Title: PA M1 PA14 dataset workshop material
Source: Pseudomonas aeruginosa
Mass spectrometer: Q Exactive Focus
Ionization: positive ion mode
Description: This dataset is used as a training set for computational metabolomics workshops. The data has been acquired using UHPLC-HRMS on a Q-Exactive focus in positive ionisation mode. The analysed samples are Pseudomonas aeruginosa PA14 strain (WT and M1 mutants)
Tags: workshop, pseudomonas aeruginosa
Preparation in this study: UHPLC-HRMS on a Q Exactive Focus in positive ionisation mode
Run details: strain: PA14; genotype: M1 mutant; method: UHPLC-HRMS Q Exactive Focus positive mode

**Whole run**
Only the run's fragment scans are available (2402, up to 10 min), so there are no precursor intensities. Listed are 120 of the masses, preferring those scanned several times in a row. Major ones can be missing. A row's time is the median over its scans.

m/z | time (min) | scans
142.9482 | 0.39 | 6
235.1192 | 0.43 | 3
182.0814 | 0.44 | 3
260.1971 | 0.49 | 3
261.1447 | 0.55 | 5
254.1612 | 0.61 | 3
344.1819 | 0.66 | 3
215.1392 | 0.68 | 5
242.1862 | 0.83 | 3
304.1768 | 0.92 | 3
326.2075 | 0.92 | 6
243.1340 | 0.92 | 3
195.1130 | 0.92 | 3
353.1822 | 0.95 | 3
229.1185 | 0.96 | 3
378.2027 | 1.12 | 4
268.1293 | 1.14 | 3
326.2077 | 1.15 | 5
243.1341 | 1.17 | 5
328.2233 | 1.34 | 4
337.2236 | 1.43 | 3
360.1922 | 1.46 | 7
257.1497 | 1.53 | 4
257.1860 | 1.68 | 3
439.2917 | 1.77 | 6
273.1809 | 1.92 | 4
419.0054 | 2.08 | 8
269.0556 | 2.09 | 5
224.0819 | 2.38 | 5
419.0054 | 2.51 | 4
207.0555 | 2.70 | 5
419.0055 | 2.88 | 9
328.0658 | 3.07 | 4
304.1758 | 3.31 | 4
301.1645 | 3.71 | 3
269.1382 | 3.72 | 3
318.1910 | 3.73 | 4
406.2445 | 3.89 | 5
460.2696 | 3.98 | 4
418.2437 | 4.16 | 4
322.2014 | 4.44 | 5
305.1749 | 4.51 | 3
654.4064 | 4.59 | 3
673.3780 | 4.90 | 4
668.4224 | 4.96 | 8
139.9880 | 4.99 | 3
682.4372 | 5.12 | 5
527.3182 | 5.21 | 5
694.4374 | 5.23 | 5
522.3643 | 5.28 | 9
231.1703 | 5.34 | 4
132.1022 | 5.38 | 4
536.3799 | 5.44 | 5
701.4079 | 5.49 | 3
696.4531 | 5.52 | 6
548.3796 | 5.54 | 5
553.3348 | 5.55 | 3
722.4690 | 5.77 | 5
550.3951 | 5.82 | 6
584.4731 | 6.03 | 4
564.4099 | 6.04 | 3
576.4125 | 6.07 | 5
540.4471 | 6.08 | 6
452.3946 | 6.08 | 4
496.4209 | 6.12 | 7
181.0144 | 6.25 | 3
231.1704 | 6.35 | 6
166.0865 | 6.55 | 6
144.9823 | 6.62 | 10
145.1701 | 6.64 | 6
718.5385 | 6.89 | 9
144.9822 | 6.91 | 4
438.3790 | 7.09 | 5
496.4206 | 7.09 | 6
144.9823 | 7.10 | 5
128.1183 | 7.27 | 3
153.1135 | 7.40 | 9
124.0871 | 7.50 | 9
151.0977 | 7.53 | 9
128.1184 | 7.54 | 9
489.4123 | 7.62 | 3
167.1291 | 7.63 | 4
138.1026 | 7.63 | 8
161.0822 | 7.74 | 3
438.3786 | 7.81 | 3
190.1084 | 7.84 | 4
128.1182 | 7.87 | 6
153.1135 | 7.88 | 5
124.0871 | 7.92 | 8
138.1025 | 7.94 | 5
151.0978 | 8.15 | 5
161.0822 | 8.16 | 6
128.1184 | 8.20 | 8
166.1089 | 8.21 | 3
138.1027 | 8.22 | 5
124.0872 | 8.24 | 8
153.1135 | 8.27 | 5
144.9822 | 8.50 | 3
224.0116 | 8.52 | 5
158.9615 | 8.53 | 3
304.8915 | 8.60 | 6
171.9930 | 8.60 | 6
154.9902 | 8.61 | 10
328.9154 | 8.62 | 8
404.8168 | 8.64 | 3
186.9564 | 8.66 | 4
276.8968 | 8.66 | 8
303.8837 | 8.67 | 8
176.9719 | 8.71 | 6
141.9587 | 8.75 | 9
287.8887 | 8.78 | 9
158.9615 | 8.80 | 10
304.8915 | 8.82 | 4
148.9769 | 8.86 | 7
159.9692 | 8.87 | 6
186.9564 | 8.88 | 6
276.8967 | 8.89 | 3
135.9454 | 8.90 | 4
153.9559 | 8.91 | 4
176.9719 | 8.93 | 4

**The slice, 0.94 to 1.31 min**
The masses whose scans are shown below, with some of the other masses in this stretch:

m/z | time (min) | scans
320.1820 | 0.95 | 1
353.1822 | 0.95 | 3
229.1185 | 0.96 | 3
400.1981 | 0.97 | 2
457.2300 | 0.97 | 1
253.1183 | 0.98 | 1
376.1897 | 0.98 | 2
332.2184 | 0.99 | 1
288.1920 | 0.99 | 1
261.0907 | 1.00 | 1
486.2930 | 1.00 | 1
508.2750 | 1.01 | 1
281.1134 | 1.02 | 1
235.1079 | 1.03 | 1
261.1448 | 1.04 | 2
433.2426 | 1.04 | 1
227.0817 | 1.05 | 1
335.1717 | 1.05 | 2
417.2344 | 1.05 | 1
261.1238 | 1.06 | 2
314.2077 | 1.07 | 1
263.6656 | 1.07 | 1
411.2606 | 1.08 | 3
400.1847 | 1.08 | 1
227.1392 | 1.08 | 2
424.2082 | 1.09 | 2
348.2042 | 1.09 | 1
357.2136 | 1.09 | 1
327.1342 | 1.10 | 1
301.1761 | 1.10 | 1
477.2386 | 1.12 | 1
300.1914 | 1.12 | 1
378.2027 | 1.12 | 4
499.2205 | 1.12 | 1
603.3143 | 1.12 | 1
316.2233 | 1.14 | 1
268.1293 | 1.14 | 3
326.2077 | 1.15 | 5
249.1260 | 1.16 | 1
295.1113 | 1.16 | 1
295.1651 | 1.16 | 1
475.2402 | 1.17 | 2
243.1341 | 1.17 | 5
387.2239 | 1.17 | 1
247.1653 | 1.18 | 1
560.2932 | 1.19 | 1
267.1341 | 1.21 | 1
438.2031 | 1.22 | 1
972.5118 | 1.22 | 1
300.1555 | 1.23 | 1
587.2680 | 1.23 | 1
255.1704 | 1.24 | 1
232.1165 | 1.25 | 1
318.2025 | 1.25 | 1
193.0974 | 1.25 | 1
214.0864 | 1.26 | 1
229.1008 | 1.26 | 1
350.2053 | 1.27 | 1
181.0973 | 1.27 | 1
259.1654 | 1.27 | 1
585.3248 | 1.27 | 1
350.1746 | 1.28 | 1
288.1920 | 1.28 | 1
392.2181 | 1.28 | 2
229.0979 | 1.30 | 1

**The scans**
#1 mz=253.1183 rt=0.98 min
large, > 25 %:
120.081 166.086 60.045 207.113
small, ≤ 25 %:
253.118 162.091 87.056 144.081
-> [M+H]+ of C12H16N2O4: Ser-phe, NC(CO)C(=O)NC(Cc1ccccc1)C(=O)O, or an isomer much like it. (p = 0.94). Likely class: Carboxylic acids and derivatives.
Fragment ions: 60.045: C2H6NO+; 87.056: C3H7N2O+; 120.081: C8H10N+; 162.091: C10H12NO+ (C2H5NO3 lost); 166.086: C9H12NO2+ (C3H5NO2 lost); 207.113: C11H15N2O2+ (CH2O2 lost); 253.118: C12H17N2O4+ (precursor)

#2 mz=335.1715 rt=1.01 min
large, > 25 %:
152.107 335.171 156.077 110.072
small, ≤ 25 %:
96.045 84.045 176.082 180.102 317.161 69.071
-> Ion formula C16H23N4O4+; adduct and structure open. (p = 0.99).
Fragment ions: 84.045: C4H6NO+; 96.045: C5H6NO+; 110.072: C5H8N3+; 152.107: C9H14NO+; 156.077: C6H10N3O2+; 176.082: C9H10N3O+; 180.102: C10H14NO2+; 317.161: C16H21N4O3+ (H2O lost); 335.171: C16H23N4O4+ (precursor)

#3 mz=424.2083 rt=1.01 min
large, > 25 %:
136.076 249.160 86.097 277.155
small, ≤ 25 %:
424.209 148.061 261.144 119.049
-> Likely formula C20H29N3O7 ([M+H]+, ion C20H30N3O7+). (p = 0.97).
Candidates for C20H29N3O7 [M+H]+, with the chance of each: Tyr-Leu-Glu, CC(C)CC(NC(=O)C(N)Cc1ccc(O)cc1)C(=O)NC(CCC(=O)O)C(=O)O (0.49); Tyr-Ile-Glu, CCC(C)C(NC(=O)C(N)Cc1ccc(O)cc1)C(=O)NC(CCC(=O)O)C(=O)O (0.05); not listed (0.46)
Fragment ions: 86.097: C5H12N+; 136.076: C8H10NO+; 148.061: C5H10NO4+; 249.160: C14H21N2O2+; 261.144: C11H21N2O5+; 277.155: C15H21N2O3+; 424.209: C20H30N3O7+ (precursor)

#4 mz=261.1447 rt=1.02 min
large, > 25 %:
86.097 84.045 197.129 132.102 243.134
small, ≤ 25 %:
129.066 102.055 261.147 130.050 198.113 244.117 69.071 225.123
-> Likely formula C11H20N2O5 ([M+H]+, ion C11H21N2O5+). (p = 0.97). Likely class: Carboxylic acids and derivatives.
Candidates for C11H20N2O5 [M+H]+, with the chance of each: glutamylisoleucine, CCC(C)C(NC(=O)C(N)CCC(=O)O)C(=O)O (0.43); Glu-Leu, CC(C)CC(NC(=O)C(N)CCC(=O)O)C(=O)O (0.03); gamma-Glu-Ile, CCC(C)C(NC(=O)CCC(N)C(=O)O)C(=O)O (0.03); not listed (0.51)
Fragment ions: 69.071: C5H9+; 84.045: C4H6NO+; 86.097: C5H12N+; 102.055: C4H8NO2+; 129.066: C5H9N2O2+; 130.050: C5H8NO3+; 132.102: C6H14NO2+; 197.129: C10H17N2O2+ (CH2O2 + H2O lost); 198.113: C10H16NO3+ (CH5NO2 lost); 243.134: C11H19N2O4+ (H2O lost); 244.117: C11H18NO5+ (NH3 lost); 261.147: C11H21N2O5+ (precursor)

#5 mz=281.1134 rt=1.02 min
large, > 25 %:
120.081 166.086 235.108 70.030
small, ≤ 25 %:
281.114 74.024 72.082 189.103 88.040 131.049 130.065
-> [M+H]+ of C13H16N2O5. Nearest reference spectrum Asp-Phe, NC(CC(=O)O)C(O)=NC(Cc1ccccc1)C(=O)O; the fit is partial, so an isomer is as likely.
Fragment ions: 70.030: C3H4NO+; 88.040: C3H6NO2+; 120.081: C8H10N+; 130.065: C9H8N+; 131.049: C9H7O+; 166.086: C9H12NO2+; 235.108: C12H15N2O3+ (CH2O2 lost); 281.114: C13H17N2O5+ (precursor)

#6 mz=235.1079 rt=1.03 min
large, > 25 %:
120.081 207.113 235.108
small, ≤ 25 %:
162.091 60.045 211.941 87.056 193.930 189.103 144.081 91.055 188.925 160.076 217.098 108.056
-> Appears at about the same time as scan 1, and together they fit one molecule, C12H16N2O4, as [M+H]+ there and [M+H-H2O]+ here. That would make the ion C12H15N2O3+.
Fragment ions: 60.045: C2H6NO+; 87.056: C3H7N2O+; 91.055: C7H7+; 120.081: C8H10N+; 144.081: C10H10N+ (C2H5NO3 lost); 160.076: C10H10NO+ (C2H5NO2 lost); 162.091: C10H12NO+ (C2H3NO2 lost); 189.103: C11H13N2O+ (CH2O2 lost); 207.113: C11H15N2O2+ (CO lost); 235.108: C12H15N2O3+ (precursor)

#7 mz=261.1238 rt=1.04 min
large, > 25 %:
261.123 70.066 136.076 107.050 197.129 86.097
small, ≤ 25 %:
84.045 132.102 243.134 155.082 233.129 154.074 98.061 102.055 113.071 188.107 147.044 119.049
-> Likely cyclo(tyrosyl-prolyl), O=C1NC(Cc2ccc(O)cc2)C(=O)N2CCCC12 or a close isomer (C14H16N2O3, [M+H]+). (p = 0.88). Likely class: Carboxylic acids and derivatives.
Fragment ions: 70.066: C4H8N+; 84.045: C4H6NO+; 86.097: C5H12N+; 98.061: C5H8NO+; 102.055: C4H8NO2+; 107.050: C7H7O+; 113.071: C5H9N2O+; 136.076: C8H10NO+; 147.044: C9H7O2+; 154.074: C7H10N2O2+•; 155.082: C7H11N2O2+; 188.107: C12H14NO+ (C2H3NO2 lost); 233.129: C13H17N2O2+ (CO lost); 261.123: C14H17N2O3+ (precursor)

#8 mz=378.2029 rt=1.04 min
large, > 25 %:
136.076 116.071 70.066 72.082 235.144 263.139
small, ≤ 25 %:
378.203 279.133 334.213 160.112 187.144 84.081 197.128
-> Likely formula C19H27N3O5 ([M+H]+, ion C19H28N3O5+). (p = 0.99).
Candidates for C19H27N3O5 [M+H]+, with the chance of each: Val-Tyr-Pro, CC(C)C(N)C(=O)NC(Cc1ccc(O)cc1)C(=O)N1CCCC1C(=O)O (0.27); Tyr-Val-Pro, CC(C)C(NC(=O)C(N)Cc1ccc(O)cc1)C(=O)N1CCCC1C(=O)O (0.20); not listed (0.53)
Fragment ions: 70.066: C4H8N+; 72.082: C4H10N+; 116.071: C5H10NO2+; 136.076: C8H10NO+; 160.112: C11H14N+; 235.144: C13H19N2O2+; 263.139: C14H19N2O3+; 334.213: C18H28N3O3+ (CO2 lost); 378.203: C19H28N3O5+ (precursor)

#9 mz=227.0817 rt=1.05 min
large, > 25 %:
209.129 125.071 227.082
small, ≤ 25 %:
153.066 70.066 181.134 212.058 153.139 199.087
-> Best ion formula, uncertain: C13H11N2O2+. The call may need more than this one scan.

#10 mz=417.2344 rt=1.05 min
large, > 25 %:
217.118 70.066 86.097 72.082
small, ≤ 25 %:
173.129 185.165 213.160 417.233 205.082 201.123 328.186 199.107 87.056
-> Likely formula C18H32N4O7 ([M+H]+, ion C18H33N4O7+). (p = 0.98).
Candidates for C18H32N4O7 [M+H]+, with the chance of each: CC(C)C(N)C(=O)NC(C(=O)N1CCCC1C(=O)NC(C(=O)O)C(C)O)C(C)O (in silico) (0.15); not listed (0.85)
Fragment ions: 70.066: C4H8N+; 72.082: C4H10N+; 86.097: C5H12N+; 173.129: C8H17N2O2+; 185.165: C10H21N2O+; 201.123: C9H17N2O3+; 205.082: C7H13N2O5+; 213.160: C11H21N2O2+; 217.118: C9H17N2O4+; 417.233: C18H33N4O7+ (precursor)

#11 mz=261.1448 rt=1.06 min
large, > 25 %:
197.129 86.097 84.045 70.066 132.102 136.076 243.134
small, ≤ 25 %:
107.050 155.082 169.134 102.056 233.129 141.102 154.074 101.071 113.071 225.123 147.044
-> Likely formula C11H20N2O5 ([M+H]+, ion C11H21N2O5+). (p = 0.98).
Candidates for C11H20N2O5 [M+H]+, with the chance of each: Glu-Leu, CC(C)CC(NC(=O)C(N)CCC(=O)O)C(=O)O (0.23); glutamylisoleucine, CCC(C)C(NC(=O)C(N)CCC(=O)O)C(=O)O (0.07); not listed (0.70)
Fragment ions: 70.066: C4H8N+; 84.045: C4H6NO+; 86.097: C5H12N+; 102.056: C4H8NO2+; 107.050: C7H7O+; 132.102: C6H14NO2+; 136.076: C8H10NO+; 141.102: C7H13N2O+; 155.082: C7H11N2O2+; 169.134: C9H17N2O+ (C2H4O4 lost); 197.129: C10H17N2O2+ (CH2O2 + H2O lost); 243.134: C11H19N2O4+ (H2O lost)

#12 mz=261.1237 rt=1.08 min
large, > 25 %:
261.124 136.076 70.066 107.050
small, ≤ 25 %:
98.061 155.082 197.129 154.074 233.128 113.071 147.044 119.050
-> cyclo(tyrosyl-prolyl), C14H16N2O3, [M+H]+, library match (level 2). SMILES C1(=O)NC(Cc2ccc(O)cc2)C(=O)N2CCCC12.
Fragment ions: 70.066: C4H8N+ pyrrolinium (proline/pyrrolidine immonium); 98.061: C5H8NO+; 107.050: C7H7O+ hydroxybenzyl; 113.071: C5H9N2O+; 119.050: C8H7O+; 136.076: C8H10NO+ tyrosine immonium; 147.044: C9H7O2+; 155.082: C7H11N2O2+ (*C1NC(=O)C2CCCN2C1=O); 233.128: C13H17N2O2+ (CO lost); 261.124: C14H17N2O3+ (precursor)

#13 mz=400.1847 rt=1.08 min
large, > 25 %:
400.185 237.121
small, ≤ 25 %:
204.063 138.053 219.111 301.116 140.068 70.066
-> Elutes with scan 8, and the two masses fit one molecule, C19H27N3O5, as [M+H]+ there and [M+Na]+ here. Tentatively Val-Pro-Tyr, CC(C)C(N)C(=O)N1CCCC1C(=O)NC(Cc1ccc(O)cc1)C(=O)O or a related isomer (C19H27N3O5, [M+Na]+). (p = 0.61). Likely class: Carboxylic acids and derivatives.
Fragment ions: 70.066: C4H8N+; 138.053: C5H9NNaO2+; 140.068: C5H11NNaO2+; 204.063: C9H11NNaO3+; 219.111: C10H16N2NaO2+; 237.121: C10H18N2NaO3+; 301.116: C14H18N2NaO4+ (C5H9NO lost); 400.185: C19H27N3NaO5+ (precursor)

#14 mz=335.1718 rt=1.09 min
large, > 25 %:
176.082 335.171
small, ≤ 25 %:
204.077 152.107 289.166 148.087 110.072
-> Ion formula C16H23N4O4+; adduct and structure open. (p = 1.00). Likely class: Carboxylic acids and derivatives.
Fragment ions: 110.072: C5H8N3+; 148.087: C8H10N3+; 152.107: C9H14NO+; 176.082: C9H10N3O+; 204.077: C10H10N3O2+; 289.166: C15H21N4O2+ (CH2O2 lost); 335.171: C16H23N4O4+ (precursor)

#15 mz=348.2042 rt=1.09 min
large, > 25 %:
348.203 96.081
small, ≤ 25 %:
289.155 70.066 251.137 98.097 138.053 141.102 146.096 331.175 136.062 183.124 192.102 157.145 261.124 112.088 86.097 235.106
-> Ion formula C17H26N5O3+; adduct and structure open. (p = 0.93). Likely class: Carboxylic acids and derivatives.
Fragment ions: 70.066: C4H8N+; 86.097: C5H12N+; 96.081: C6H10N+; 98.097: C6H12N+; 112.088: C5H10N3+; 136.062: C5H6N5+; 141.102: C7H13N2O+; 146.096: C10H12N+; 157.145: C7H17N4+; 183.124: C8H15N4O+; 192.102: C11H14NO2+; 261.124: C14H17N2O3+ (C3H9N3 lost); 289.155: C16H21N2O3+ (CH5N3 lost); 348.203: C17H26N5O3+ (precursor)

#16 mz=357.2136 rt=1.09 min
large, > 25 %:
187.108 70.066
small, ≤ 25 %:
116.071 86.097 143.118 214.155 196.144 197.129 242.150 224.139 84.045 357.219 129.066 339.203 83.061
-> Likely formula C16H28N4O5 ([M+H]+, ion C16H29N4O5+). (p = 0.94). Likely class: Carboxylic acids and derivatives.
Candidates for C16H28N4O5 [M+H]+, with the chance of each: Gln-Ile-Pro, CCC(C)C(NC(=O)C(N)CCC(N)=O)C(=O)N1CCCC1C(=O)O (0.14); Gln-Leu-Pro, CC(C)CC(NC(=O)C(N)CCC(N)=O)C(=O)N1CCCC1C(=O)O (0.08); not listed (0.78)
Fragment ions: 70.066: C4H8N+; 84.045: C4H6NO+; 86.097: C5H12N+; 116.071: C5H10NO2+; 143.118: C7H15N2O+; 187.108: C8H15N2O3+; 196.144: C10H18N3O+; 197.129: C10H17N2O2+; 214.155: C10H20N3O2+; 224.139: C11H18N3O2+; 242.150: C11H20N3O3+

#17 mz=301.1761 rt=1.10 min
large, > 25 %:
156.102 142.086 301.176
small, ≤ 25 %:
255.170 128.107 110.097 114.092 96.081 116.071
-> Likely formula C14H24N2O5 ([M+H]+, ion C14H25N2O5+). (p = 0.94). Likely class: Carboxylic acids and derivatives.
Fragment ions: 96.081: C6H10N+; 110.097: C7H12N+; 114.092: C6H12NO+; 128.107: C7H14NO+; 142.086: C7H12NO2+; 156.102: C8H14NO2+; 255.170: C13H23N2O3+ (CH2O2 lost); 301.176: C14H25N2O5+ (precursor)

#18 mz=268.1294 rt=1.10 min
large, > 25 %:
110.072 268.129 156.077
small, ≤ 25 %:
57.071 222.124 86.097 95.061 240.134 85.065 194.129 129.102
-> Likely formula C12H17N3O4 ([M+H]+, ion C12H18N3O4+). (p = 0.97). Likely class: Carboxylic acids and derivatives.
Fragment ions: 57.071: C4H9+; 86.097: C5H12N+; 95.061: C5H7N2+; 110.072: C5H8N3+; 156.077: C6H10N3O2+; 222.124: C11H16N3O2+ (CH2O2 lost); 268.129: C12H18N3O4+ (precursor)

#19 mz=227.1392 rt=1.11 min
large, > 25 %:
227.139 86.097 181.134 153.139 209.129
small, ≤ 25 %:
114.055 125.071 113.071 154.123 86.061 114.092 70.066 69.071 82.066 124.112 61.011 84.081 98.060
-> Likely formula C11H18N2O3 ([M+H]+, ion C11H19N2O3+). (p = 0.93). Likely class: Carboxylic acids and derivatives.
Candidates for C11H18N2O3 [M+H]+, with the chance of each: CC(C)CC1NC(=O)C2C(O)CCN2C1=O (0.27); cyclo(L-Leu-L-4-Hyp), CC(C)CC1NC(=O)C2CC(O)CN2C1=O (0.12); cyclo(2-Hydroxy-Pro-Leu), CC(C)CC1NC(=O)C2(O)CCCN2C1=O (0.09); CCC(C)C1NC(=O)C2C(O)CCN2C1=O (0.06); CC(C)CC1N=C(O)C2CCC(O)N2C1=O (0.06); not listed (0.40)
Fragment ions: 69.071: C5H9+; 70.066: C4H8N+; 82.066: C5H8N+; 84.081: C5H10N+; 86.061: C4H8NO+; 86.097: C5H12N+; 98.060: C5H8NO+; 113.071: C5H9N2O+; 114.055: C5H8NO2+; 114.092: C6H12NO+; 124.112: C8H14N+; 125.071: C6H9N2O+; 153.139: C9H17N2+ (C2H2O3 lost); 154.123: C9H16NO+ (C2H3NO2 lost); 181.134: C10H17N2O+ (CH2O2 lost); 209.129: C11H17N2O2+ (H2O lost); 227.139: C11H19N2O3+ (precursor)

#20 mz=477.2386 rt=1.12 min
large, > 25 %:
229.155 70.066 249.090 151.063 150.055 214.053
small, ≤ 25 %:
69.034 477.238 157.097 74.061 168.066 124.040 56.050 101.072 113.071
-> Ion formula C20H37N4O7S+; adduct and structure open. (p = 0.97). Likely class: Polypeptides.
Fragment ions: 56.050: C3H6N+; 69.034: C4H5O+; 70.066: C4H8N+; 74.061: C3H8NO+; 124.040: C6H6NO2+; 150.055: C8H8NO2+; 151.063: C8H9NO2+•; 157.097: C7H13N2O2+; 168.066: C8H10NO3+; 214.053: C9H12NO3S+; 229.155: C11H21N2O3+; 249.090: C9H17N2O4S+; 477.238: C20H37N4O7S+ (precursor)

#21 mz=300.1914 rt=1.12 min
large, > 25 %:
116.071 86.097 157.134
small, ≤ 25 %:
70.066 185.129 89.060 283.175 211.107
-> Likely formula C14H25N3O4 ([M+H]+, ion C14H26N3O4+). (p = 1.00). Likely class: Carboxylic acids and derivatives.
Candidates for C14H25N3O4 [M+H]+, with the chance of each: Ala-Ile-Pro, CCC(C)C(NC(=O)C(C)N)C(=O)N1CCCC1C(=O)O (0.11); Ala-Leu-Pro, CC(C)CC(NC(=O)C(C)N)C(=O)N1CCCC1C(=O)O (0.09); not listed (0.80)
Fragment ions: 70.066: C4H8N+; 86.097: C5H12N+; 116.071: C5H10NO2+; 157.134: C8H17N2O+; 185.129: C9H17N2O2+

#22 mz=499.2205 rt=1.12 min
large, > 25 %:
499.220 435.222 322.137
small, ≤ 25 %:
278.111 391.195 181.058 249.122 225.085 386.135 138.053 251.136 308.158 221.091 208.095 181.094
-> Likely formula C20H36N4O7S ([M+Na]+, ion C20H36N4NaO7S+). (p = 0.92). Likely class: Polypeptides.
Fragment ions: 138.053: C5H9NNaO2+; 181.058: C6H10N2NaO3+; 208.095: C9H15NNaO3+; 221.091: C9H14N2NaO3+; 225.085: C8H14N2NaO4+; 249.122: C11H18N2NaO3+; 278.111: C11H17N3NaO4+; 308.158: C13H23N3NaO4+; 322.137: C13H21N3NaO5+; 386.135: C14H25N3NaO6S+; 391.195: C17H28N4NaO5+; 435.222: C19H32N4NaO6+ (CH4OS lost); 499.220: C20H36N4NaO7S+ (precursor)

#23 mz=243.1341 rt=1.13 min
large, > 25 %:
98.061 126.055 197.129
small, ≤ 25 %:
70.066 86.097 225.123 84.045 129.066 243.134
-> Ion formula C11H19N2O4+; adduct and structure open. (p = 1.00). Likely class: Carboxylic acids and derivatives.
Fragment ions: 70.066: C4H8N+; 84.045: C4H6NO+; 86.097: C5H12N+; 98.061: C5H8NO+; 126.055: C6H8NO2+; 129.066: C5H9N2O2+; 197.129: C10H17N2O2+ (CH2O2 lost); 225.123: C11H17N2O3+ (H2O lost); 243.134: C11H19N2O4+ (precursor)

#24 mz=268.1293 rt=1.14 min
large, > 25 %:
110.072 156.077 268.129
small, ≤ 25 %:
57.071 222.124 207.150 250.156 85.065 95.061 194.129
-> Likely formula C12H17N3O4 ([M+H]+, ion C12H18N3O4+). (p = 0.96). Likely class: Carboxylic acids and derivatives.
Fragment ions: 57.071: C4H9+; 85.065: C5H9O+; 95.061: C5H7N2+; 110.072: C5H8N3+; 156.077: C6H10N3O2+; 222.124: C11H16N3O2+ (CH2O2 lost); 268.129: C12H18N3O4+ (precursor)

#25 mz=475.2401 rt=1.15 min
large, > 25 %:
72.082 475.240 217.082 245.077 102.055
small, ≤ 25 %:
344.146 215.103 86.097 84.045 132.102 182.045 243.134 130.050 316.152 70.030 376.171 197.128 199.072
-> Likely formula C20H34N4O9 ([M+H]+, ion C20H35N4O9+). (p = 0.99). Likely class: Polypeptides.
Candidates for C20H34N4O9 [M+H]+, with the chance of each: CC(C)CC(NC(=O)C(CCC(=O)O)NC(=O)C(CC(=O)O)NC(=O)C(N)C(C)C)C(=O)O (in silico) (0.05); CCC(C)C(NC(=O)C(CCC(=O)O)NC(=O)C(CC(=O)O)NC(=O)C(N)C(C)C)C(=O)O (in silico) (0.05); not listed (0.90)
Fragment ions: 70.030: C3H4NO+; 72.082: C4H10N+; 84.045: C4H6NO+; 86.097: C5H12N+; 102.055: C4H8NO2+; 130.050: C5H8NO3+; 132.102: C6H14NO2+; 182.045: C8H8NO4+; 197.128: C10H17N2O2+; 199.072: C8H11N2O4+; 215.103: C9H15N2O4+; 217.082: C8H13N2O5+; 243.134: C11H19N2O4+; 245.077: C9H13N2O6+; 316.152: C13H22N3O6+; 344.146: C14H22N3O7+; 376.171: C15H26N3O8+ (C5H9NO lost); 475.240: C20H35N4O9+ (precursor)

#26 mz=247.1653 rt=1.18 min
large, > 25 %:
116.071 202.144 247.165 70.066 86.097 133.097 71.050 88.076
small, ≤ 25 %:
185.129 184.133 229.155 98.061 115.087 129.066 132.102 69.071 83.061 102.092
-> Likely formula C11H22N2O4 ([M+H]+, ion C11H23N2O4+). (p = 0.82).
Fragment ions: 69.071: C5H9+; 70.066: C4H8N+; 71.050: C4H7O+; 83.061: C4H7N2+; 86.097: C5H12N+; 88.076: C4H10NO+; 98.061: C5H8NO+; 102.092: C5H12NO+; 115.087: C5H11N2O+; 116.071: C5H10NO2+; 129.066: C5H9N2O2+; 132.102: C6H14NO2+; 133.097: C5H13N2O2+; 184.133: C10H18NO2+ (CH5NO2 lost); 185.129: C9H17N2O2+ (C2H6O2 lost); 202.144: C10H20NO3+ (CH3NO lost); 229.155: C11H21N2O3+ (H2O lost); 247.165: C11H23N2O4+ (precursor)

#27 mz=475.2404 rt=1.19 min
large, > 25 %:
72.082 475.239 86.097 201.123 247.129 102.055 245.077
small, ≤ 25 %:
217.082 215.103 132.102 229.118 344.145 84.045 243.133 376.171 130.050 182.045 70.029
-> Likely formula C20H34N4O9 ([M+H]+, ion C20H35N4O9+). (p = 0.91). Likely class: Polypeptides.
Fragment ions: 70.029: C3H4NO+; 72.082: C4H10N+; 84.045: C4H6NO+; 86.097: C5H12N+; 102.055: C4H8NO2+; 130.050: C5H8NO3+; 132.102: C6H14NO2+; 182.045: C8H8NO4+; 201.123: C9H17N2O3+; 215.103: C9H15N2O4+; 217.082: C8H13N2O5+; 229.118: C10H17N2O4+; 245.077: C9H13N2O6+; 247.129: C10H19N2O5+; 344.145: C14H22N3O7+; 376.171: C15H26N3O8+ (C5H9NO lost); 475.239: C20H35N4O9+ (precursor)

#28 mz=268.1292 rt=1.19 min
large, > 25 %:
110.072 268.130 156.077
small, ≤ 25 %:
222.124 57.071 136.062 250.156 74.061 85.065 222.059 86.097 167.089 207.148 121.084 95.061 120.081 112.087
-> Likely formula C12H17N3O4 ([M+H]+, ion C12H18N3O4+). (p = 0.93). Likely class: Carboxylic acids and derivatives.
Fragment ions: 57.071: C4H9+; 74.061: C3H8NO+; 85.065: C5H9O+; 86.097: C5H12N+; 110.072: C5H8N3+; 156.077: C6H10N3O2+; 222.124: C11H16N3O2+ (CH2O2 lost); 268.130: C12H18N3O4+ (precursor)

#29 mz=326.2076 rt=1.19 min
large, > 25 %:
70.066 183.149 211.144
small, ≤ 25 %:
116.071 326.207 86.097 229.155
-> Likely formula C16H27N3O4 ([M+H]+, ion C16H28N3O4+). (p = 1.00). Likely class: Carboxylic acids and derivatives.
Candidates for C16H27N3O4 [M+H]+, with the chance of each: Pro-Leu-Pro, CC(C)CC(NC(=O)C1CCCN1)C(=O)N1CCCC1C(=O)O (0.21); Pro-Ile-Pro, CCC(C)C(NC(=O)C1CCCN1)C(=O)N1CCCC1C(=O)O (0.18); not listed (0.61)
Fragment ions: 70.066: C4H8N+; 86.097: C5H12N+; 116.071: C5H10NO2+; 183.149: C10H19N2O+; 211.144: C11H19N2O2+; 229.155: C11H21N2O3+ (C5H7NO lost); 326.207: C16H28N3O4+ (precursor)

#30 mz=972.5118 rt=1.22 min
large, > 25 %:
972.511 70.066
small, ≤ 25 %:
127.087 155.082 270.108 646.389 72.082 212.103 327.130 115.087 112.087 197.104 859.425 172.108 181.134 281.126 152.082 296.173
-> Low-mass fragments fit 172.108 C7H14N3O2+, 155.082 C7H11N2O2+, 152.082 C7H10N3O+, 127.087 C6H11N2O+, 115.087 C5H11N2O+, 112.087 C5H10N3+.

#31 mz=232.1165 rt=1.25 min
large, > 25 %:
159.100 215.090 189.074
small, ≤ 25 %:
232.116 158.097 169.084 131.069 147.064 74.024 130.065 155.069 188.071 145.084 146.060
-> Ion formula C13H15N2O2+; adduct and structure open. The selected precursor is its M+1 isotope peak.

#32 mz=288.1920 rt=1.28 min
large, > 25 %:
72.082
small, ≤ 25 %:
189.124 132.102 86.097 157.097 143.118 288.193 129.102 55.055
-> Likely formula C13H25N3O4 ([M+H]+, ion C13H26N3O4+). (p = 1.00). Likely class: Polypeptides.
Candidates for C13H25N3O4 [M+H]+, with the chance of each: Val-Gly-Ile, CCC(C)C(NC(=O)CNC(=O)C(N)C(C)C)C(=O)O (0.36); Val-Gly-Leu, CC(C)CC(NC(=O)CNC(=O)C(N)C(C)C)C(=O)O (0.09); not listed (0.55)
Fragment ions: 55.055: C4H7+; 72.082: C4H10N+; 86.097: C5H12N+; 129.102: C6H13N2O+; 132.102: C6H14NO2+; 143.118: C7H15N2O+; 157.097: C7H13N2O2+; 189.124: C8H17N2O3+ (C5H9NO lost); 288.193: C13H26N3O4+ (precursor)

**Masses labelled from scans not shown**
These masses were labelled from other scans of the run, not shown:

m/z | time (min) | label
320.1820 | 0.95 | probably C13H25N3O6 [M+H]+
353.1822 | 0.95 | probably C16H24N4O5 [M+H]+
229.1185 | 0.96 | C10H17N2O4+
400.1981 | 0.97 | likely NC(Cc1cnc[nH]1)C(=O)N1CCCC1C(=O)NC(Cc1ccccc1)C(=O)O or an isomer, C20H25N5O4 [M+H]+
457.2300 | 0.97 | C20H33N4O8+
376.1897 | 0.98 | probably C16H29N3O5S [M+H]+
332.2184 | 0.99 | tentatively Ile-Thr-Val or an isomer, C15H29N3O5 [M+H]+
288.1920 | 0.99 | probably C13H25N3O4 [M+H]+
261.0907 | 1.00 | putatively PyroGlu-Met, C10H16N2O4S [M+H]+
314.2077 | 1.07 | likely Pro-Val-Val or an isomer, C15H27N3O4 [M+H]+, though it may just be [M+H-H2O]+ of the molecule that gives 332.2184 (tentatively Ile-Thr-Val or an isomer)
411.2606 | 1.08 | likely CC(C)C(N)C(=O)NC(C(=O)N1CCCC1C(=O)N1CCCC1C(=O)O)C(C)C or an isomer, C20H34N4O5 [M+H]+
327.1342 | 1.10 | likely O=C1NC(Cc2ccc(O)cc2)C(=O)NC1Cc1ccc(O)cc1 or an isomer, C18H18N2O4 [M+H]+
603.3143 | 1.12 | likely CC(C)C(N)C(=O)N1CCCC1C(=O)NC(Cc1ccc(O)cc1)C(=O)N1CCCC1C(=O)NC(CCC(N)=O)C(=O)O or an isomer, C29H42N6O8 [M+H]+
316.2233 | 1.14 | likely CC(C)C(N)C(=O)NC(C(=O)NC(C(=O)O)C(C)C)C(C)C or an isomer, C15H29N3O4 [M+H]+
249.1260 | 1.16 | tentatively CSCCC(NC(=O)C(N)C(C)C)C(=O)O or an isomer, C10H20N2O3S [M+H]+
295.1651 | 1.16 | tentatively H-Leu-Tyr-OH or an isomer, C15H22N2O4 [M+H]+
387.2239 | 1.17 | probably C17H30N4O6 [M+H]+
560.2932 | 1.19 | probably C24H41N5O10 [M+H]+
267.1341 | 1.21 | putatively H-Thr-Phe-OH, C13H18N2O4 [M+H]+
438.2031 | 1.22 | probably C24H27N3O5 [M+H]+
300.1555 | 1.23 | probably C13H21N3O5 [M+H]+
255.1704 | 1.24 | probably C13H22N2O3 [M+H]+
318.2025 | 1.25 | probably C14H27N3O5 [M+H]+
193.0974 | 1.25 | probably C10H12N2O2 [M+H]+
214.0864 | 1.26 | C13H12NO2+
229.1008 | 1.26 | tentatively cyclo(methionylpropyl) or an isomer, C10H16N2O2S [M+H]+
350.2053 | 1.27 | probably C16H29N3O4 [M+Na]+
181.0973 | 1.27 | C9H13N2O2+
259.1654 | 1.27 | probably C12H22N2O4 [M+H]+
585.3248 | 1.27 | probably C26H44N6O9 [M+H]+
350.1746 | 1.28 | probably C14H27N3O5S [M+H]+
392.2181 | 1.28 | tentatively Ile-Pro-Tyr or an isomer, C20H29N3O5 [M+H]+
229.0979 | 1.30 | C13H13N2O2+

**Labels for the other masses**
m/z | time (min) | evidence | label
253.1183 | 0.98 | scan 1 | Ser-phe or an isomer, C12H16N2O4 [M+H]+
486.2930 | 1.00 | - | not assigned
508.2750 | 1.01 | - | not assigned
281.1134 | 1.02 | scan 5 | tentatively Asp-Phe or an isomer, C13H16N2O5 [M+H]+
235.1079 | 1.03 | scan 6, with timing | probably [M+H-H2O]+ of the molecule that gives 253.1183 (Ser-phe or an isomer)
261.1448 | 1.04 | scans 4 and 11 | probably C11H20N2O5 [M+H]+
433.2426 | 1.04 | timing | probably [M+Na]+ of the molecule that gives 411.2606 (C20H34N4O5)
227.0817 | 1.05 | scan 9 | tentatively C13H11N2O2+
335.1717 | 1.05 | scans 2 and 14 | C16H23N4O4+
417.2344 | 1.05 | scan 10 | probably C18H32N4O7 [M+H]+
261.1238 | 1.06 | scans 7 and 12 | likely cyclo(tyrosyl-prolyl) or an isomer, C14H16N2O3 [M+H]+
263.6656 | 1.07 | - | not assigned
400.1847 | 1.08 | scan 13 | tentatively Val-Pro-Tyr or an isomer, C19H27N3O5 [M+Na]+
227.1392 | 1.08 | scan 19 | probably C11H18N2O3 [M+H]+
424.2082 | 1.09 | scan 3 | probably C20H29N3O7 [M+H]+
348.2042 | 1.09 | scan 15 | C17H26N5O3+
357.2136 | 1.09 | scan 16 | probably C16H28N4O5 [M+H]+
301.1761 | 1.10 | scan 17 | probably C14H24N2O5 [M+H]+
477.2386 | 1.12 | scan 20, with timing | probably [M+H]+ of the molecule that gives 499.2205 (C20H36N4O7S)
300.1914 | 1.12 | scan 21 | probably C14H25N3O4 [M+H]+
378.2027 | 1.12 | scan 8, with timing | probably [M+H]+ of the molecule that gives 400.1847 (tentatively Val-Pro-Tyr or an isomer)
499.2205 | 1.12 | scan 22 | probably C20H36N4O7S [M+Na]+
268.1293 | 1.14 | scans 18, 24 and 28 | probably C12H17N3O4 [M+H]+
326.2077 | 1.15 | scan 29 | probably C16H27N3O4 [M+H]+
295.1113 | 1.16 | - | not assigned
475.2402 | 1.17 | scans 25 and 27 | probably C20H34N4O9 [M+H]+
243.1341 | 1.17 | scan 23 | C11H19N2O4+
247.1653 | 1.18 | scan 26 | probably C11H22N2O4 [M+H]+
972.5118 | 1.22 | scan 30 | not assigned
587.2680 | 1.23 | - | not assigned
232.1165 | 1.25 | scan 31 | perhaps an isotope peak of C13H15N2O2+
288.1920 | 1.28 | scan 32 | probably C13H25N3O4 [M+H]+

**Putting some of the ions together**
- At 0.98 min, 2 masses probably come from one molecule, Ser-phe or an isomer (C12H16N2O4): 253.1183 [M+H]+ and 235.1079 [M+H-H2O]+.
- At 1.08 min, 2 masses probably come from one molecule, likely CC(C)C(N)C(=O)NC(C(=O)N1CCCC1C(=O)N1CCCC1C(=O)O)C(C)C or an isomer (C20H34N4O5): 411.2606 [M+H]+ and 433.2426 [M+Na]+.
- At 1.08 min, 2 masses probably come from one molecule, tentatively Val-Pro-Tyr or an isomer (C19H27N3O5): 400.1847 [M+Na]+ and 378.2027 [M+H]+.
- At 1.12 min, 2 masses probably come from one molecule, C20H36N4O7S: 499.2205 [M+Na]+ and 477.2386 [M+H]+.